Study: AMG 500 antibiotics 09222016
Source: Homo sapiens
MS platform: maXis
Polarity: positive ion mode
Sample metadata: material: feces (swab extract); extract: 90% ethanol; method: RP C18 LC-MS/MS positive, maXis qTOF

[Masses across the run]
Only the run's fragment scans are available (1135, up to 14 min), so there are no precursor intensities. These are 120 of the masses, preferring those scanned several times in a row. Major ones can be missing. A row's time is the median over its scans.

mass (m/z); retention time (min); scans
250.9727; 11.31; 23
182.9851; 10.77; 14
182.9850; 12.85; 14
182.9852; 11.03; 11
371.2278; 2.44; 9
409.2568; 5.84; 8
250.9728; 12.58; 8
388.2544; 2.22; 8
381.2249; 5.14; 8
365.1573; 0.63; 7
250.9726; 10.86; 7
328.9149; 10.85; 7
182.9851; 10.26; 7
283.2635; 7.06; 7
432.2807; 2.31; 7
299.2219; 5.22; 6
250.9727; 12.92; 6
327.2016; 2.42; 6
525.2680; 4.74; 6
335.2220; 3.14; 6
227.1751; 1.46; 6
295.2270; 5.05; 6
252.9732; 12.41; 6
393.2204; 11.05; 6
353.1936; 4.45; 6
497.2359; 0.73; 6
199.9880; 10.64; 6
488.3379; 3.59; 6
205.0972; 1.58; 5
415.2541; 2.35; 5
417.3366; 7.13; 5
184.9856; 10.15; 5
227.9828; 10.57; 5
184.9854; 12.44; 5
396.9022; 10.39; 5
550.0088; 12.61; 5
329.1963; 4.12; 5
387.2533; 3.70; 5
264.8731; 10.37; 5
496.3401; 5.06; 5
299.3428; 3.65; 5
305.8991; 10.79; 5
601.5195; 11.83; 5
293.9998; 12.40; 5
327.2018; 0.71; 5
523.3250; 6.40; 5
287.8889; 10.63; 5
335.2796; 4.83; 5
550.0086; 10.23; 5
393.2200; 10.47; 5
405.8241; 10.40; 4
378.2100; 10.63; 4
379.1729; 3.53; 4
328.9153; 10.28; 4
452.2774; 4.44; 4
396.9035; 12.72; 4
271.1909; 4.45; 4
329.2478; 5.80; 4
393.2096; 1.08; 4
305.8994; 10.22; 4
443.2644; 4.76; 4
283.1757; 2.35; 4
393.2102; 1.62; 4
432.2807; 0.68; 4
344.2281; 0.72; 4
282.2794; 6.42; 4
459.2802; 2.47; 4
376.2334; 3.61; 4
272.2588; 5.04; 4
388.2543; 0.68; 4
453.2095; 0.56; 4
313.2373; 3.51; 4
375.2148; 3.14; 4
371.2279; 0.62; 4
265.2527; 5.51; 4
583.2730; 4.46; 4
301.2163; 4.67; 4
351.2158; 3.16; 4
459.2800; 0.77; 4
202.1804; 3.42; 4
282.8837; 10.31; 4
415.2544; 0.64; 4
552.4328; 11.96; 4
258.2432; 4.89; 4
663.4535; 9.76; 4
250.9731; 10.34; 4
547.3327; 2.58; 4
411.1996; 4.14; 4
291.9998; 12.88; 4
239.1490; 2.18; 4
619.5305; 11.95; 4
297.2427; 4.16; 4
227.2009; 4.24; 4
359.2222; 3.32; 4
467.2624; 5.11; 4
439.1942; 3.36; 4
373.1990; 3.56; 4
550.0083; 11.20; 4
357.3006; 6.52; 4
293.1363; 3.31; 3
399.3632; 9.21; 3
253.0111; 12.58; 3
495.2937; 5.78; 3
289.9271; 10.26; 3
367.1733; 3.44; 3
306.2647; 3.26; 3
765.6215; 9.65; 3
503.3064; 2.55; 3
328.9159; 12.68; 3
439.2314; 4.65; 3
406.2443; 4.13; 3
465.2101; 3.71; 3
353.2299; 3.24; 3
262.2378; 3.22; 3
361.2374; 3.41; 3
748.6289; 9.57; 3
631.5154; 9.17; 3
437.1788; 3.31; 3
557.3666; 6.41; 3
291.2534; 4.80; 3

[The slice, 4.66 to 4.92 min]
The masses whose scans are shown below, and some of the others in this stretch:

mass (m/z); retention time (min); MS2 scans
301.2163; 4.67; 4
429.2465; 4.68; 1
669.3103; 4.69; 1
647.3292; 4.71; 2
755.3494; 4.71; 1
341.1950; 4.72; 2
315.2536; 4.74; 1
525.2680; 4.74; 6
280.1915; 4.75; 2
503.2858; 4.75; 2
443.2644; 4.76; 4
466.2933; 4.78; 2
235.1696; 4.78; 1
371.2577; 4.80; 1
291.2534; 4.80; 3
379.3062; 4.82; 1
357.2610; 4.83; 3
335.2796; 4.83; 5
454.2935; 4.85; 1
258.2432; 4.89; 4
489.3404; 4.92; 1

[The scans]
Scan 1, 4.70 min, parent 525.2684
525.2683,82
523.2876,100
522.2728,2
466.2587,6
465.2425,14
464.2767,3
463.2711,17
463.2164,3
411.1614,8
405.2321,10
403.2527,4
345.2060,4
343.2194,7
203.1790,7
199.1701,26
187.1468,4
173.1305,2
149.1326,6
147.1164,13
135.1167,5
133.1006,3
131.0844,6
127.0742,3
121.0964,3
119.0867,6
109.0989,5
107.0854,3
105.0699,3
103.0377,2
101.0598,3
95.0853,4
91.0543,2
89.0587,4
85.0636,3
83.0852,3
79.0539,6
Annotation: Low-mass fragments fit 147.1164 C11H15+, 79.0539 C6H7+.

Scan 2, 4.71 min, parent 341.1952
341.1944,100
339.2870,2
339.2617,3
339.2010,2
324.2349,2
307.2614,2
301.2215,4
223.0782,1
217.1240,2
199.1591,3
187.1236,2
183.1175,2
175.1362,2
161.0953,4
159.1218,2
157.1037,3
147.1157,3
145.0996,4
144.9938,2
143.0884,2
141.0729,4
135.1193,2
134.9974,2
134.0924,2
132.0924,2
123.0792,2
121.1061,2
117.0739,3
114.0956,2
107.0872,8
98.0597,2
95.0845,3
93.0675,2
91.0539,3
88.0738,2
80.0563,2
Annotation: Low-mass fragments fit 161.0953 C11H13O+, 98.0597 C5H8NO+, 91.0539 C7H7+. Possible markers: 91.0539 (benzyl or tropylium).

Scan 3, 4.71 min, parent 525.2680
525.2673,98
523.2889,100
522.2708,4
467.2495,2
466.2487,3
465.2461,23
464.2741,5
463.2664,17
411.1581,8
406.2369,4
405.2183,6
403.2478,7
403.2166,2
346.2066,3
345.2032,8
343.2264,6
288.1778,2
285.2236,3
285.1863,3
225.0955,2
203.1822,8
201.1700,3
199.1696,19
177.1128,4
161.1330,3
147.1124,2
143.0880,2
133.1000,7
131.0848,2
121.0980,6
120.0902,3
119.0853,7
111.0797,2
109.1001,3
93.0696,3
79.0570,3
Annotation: Precursor loses C2H4O2 to 465.2461. Low-mass fragments fit 119.0853 C9H11+.

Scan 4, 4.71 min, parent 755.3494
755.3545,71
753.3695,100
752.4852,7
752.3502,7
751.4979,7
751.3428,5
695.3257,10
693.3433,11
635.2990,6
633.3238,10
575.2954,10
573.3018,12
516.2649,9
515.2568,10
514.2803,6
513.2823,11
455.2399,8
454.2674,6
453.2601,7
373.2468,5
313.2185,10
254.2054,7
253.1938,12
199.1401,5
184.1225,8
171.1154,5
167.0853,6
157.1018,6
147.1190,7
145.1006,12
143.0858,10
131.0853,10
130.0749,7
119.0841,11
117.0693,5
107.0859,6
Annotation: Low-mass fragments fit 167.0853 C13H11+, 145.1006 C11H13+, 131.0853 C10H11+, 117.0693 C9H9+.

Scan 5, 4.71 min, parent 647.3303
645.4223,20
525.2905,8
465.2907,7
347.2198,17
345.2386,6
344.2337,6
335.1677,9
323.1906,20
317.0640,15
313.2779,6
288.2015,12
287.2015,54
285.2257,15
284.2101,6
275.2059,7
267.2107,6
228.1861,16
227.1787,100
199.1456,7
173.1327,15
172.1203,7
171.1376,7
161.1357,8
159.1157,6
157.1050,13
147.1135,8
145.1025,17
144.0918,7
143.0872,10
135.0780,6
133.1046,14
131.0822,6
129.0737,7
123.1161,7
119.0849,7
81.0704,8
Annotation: Low-mass fragments fit 171.1376 C10H19O2+, 123.1161 C9H15+, 119.0849 C9H11+.

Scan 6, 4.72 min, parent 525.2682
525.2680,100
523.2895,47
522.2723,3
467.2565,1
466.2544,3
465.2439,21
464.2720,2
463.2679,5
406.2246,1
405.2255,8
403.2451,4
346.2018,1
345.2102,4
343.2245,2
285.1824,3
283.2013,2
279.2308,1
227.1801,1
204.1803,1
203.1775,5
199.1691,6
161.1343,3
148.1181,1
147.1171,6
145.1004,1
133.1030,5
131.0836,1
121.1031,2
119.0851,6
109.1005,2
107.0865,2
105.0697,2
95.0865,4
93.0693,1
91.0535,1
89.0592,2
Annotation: Low-mass fragments fit 119.0851 C9H11+, 89.0592 C4H9O2+.

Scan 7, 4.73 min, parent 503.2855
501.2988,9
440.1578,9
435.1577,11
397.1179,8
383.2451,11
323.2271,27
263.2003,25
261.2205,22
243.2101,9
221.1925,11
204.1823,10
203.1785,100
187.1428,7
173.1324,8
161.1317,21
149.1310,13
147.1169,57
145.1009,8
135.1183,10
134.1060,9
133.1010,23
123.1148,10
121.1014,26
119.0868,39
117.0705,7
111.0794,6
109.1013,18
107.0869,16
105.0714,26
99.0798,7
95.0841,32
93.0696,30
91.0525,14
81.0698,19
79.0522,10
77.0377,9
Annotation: Ion formula probably C25H43O10+. Another ion of the same compound would help confirm this. (p = 0.59).
Peak assignments:
- 77.0377: C6H5+
- 81.0698: C6H9+
- 93.0696: C7H9+
- 99.0798: C6H11O+
- 109.1013: C8H13+
- 111.0794: C7H11O+
- 121.1014: C9H13+
- 133.1010: C10H13+
- 145.1009: C11H13+
- 147.1169: C11H15+
- 149.1310: C11H17+
- 161.1317: C12H17+
- 173.1324: C13H17+
- 203.1785: C15H23+
- 243.2101: C18H27+
- 261.2205: C18H29O+
- 263.2003: C17H27O2+

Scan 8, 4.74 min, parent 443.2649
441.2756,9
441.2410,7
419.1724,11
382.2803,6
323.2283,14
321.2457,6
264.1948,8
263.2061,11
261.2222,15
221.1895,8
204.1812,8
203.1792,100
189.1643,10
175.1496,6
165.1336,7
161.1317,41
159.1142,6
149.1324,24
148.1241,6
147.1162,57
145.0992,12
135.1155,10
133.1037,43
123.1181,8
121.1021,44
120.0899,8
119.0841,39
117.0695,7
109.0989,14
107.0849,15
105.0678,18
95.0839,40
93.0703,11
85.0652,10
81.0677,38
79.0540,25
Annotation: Ion formula probably C23H39O8+. A better scan would help confirm this.

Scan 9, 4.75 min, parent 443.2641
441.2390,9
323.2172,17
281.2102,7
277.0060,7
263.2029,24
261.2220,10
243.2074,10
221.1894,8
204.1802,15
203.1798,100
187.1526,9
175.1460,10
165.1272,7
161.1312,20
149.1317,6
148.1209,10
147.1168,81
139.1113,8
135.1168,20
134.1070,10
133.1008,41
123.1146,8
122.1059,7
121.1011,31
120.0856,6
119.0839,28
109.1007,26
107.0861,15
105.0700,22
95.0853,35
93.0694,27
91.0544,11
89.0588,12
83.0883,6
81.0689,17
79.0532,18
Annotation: C23H39O8+; most likely C23H38O8 as [M+H]+. No structure assigned. (p = 0.92).
Peak assignments:
- 79.0532: C6H7+
- 81.0689: C6H9+
- 89.0588: C4H9O2+
- 91.0544: C7H7+
- 93.0694: C7H9+
- 95.0853: C7H11+
- 105.0700: C8H9+
- 107.0861: C8H11+
- 109.1007: C8H13+
- 121.1011: C9H13+
- 133.1008: C10H13+
- 135.1168: C10H15+
- 139.1113: C9H15O+
- 147.1168: C11H15+
- 149.1317: C11H17+
- 161.1312: C12H17+
- 165.1272: C11H17O+
- 203.1798: C15H23+
- 221.1894: C15H25O+
- 281.2102: C17H29O3+ loss of C6H10O5

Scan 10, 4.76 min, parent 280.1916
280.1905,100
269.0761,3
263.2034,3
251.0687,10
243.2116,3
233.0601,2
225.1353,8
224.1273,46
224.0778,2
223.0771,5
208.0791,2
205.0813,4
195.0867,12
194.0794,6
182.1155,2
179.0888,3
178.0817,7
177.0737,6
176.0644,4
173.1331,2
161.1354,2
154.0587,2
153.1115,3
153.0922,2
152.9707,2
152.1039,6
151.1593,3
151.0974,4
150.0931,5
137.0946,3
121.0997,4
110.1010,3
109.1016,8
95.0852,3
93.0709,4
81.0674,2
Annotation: Ion formula probably C16H26NO3+. (p = 0.86).
Peak assignments:
- 95.0852: C7H11+ loss of C9H15NO3
- 109.1016: C8H13+ loss of C8H13NO3
- 224.1273: C12H18NO3+ loss of C4H8
- 225.1353: C12H19NO3+•
- 280.1905: C16H26NO3+ (precursor)

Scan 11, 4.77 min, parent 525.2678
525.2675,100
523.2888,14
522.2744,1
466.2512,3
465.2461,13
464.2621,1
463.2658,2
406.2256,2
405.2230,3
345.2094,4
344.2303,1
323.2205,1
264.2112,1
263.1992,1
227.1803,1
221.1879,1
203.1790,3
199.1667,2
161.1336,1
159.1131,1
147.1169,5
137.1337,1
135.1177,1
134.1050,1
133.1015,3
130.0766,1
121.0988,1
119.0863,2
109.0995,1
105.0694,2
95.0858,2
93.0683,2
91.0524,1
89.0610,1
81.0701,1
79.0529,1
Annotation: C25H42NaO10+; most likely C25H42O10 as [M+Na]+. No structure assigned. Another ion of the same compound would help confirm this. (p = 0.70).
Peak assignments:
- 81.0701: C6H9+
- 95.0858: C7H11+
- 105.0694: C8H9+
- 133.1015: C10H13+
- 147.1169: C11H15+
- 203.1790: C15H23+
- 221.1879: C13H26NaO+
- 263.1992: C17H27O2+
- 323.2205: C19H31O4+
- 405.2230: C21H34NaO6+ loss of C4H8O4
- 463.2658: C24H40NaO7+ loss of CH2O3
- 465.2461: C25H37O8+
- 525.2675: C25H42NaO10+ (precursor)

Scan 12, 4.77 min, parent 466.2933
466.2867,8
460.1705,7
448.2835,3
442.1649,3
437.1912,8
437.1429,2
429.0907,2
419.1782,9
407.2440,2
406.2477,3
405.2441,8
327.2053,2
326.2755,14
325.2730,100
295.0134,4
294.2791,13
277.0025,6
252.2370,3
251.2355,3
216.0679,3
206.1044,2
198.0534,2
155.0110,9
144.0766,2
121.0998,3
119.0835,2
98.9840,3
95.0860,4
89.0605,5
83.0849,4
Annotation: Level 3: LPE 17:1 | C22H44NO7P | [M+H]+.
Peak assignments:
- 83.0849: C6H11+
- 294.2791: C19H36NO+ loss of C3H9O6P
- 325.2730: C20H37O3+ loss of C2H8NO4P
- 466.2867: C22H45NO7P+ (precursor)

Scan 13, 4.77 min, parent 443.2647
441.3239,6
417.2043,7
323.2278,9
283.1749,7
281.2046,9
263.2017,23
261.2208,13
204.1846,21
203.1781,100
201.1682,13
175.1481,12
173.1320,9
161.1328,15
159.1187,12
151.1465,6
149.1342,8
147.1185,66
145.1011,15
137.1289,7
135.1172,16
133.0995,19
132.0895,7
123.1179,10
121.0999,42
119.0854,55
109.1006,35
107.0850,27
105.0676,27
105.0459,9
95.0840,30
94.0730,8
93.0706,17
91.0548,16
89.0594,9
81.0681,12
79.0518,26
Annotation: C23H39O8+; most likely C23H38O8 as [M+H]+. No structure assigned. A better scan would help confirm this. (p = 0.87).
Peak assignments:
- 89.0594: C4H9O2+
- 91.0548: C7H7+
- 107.0850: C8H11+
- 109.1006: C8H13+
- 119.0854: C9H11+
- 121.0999: C9H13+
- 135.1172: C10H15+
- 145.1011: C11H13+
- 161.1328: C12H17+
- 173.1320: C13H17+
- 175.1481: C13H19+
- 203.1781: C15H23+
- 261.2208: C18H29O+ loss of C5H10O7
- 283.1749: C12H27O7+ loss of C11H12O

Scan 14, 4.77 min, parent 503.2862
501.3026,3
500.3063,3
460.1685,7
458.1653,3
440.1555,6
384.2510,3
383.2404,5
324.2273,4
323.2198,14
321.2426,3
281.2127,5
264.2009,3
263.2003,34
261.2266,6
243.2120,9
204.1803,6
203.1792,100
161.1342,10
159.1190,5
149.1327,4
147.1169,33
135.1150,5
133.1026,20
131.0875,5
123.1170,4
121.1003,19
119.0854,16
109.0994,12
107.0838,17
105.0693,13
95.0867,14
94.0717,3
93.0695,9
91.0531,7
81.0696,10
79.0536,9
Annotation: Appears at about the same time as scan 11, and together they fit one molecule, C25H42O10, as [M+Na]+ there and [M+H]+ here. Without that clue: Low-mass fragments fit 121.1003 C9H13+, 119.0854 C9H11+, 105.0693 C8H9+, 93.0695 C7H9+, 81.0696 C6H9+, 79.0536 C6H7+.

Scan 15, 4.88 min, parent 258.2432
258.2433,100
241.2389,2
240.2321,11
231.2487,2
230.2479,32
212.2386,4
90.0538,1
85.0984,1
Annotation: C15H32NO2+; most likely C15H31NO2 as [M+H]+. No structure assigned. (p = 0.95).
Peak assignments:
- 230.2479: C14H32NO+ loss of CO
- 240.2321: C15H30NO+ loss of H2O
- 258.2433: C15H32NO2+ (precursor)

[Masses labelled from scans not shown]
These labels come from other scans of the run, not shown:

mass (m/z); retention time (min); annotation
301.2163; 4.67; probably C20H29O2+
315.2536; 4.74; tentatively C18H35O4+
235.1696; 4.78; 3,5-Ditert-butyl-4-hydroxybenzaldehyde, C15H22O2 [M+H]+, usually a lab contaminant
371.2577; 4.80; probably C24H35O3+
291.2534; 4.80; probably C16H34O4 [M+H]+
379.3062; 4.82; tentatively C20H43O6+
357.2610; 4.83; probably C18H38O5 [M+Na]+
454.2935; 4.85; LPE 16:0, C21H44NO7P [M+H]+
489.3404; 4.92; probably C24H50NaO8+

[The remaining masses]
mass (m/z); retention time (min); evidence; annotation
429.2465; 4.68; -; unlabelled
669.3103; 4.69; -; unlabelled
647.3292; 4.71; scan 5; unlabelled
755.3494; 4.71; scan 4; unlabelled
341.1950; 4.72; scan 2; unlabelled
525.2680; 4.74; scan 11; probably C25H42O10 [M+Na]+
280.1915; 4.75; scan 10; tentatively C16H26NO3+
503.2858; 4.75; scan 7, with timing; probably [M+H]+ of the molecule that gives 525.2680 (C25H42O10)
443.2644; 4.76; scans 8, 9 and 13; probably C23H38O8 [M+H]+
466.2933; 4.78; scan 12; LPE 17:1, C22H44NO7P [M+H]+
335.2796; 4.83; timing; probably [M+H]+ of the molecule that gives 357.2610 (C18H38O5)
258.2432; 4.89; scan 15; probably C15H31NO2 [M+H]+

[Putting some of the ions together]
- At 4.74 min, 2 masses probably come from one molecule, C25H42O10: 525.2680 [M+Na]+ and 503.2858 [M+H]+.
- At 4.83 min, 2 masses probably come from one molecule, C18H38O5: 357.2610 [M+Na]+ and 335.2796 [M+H]+.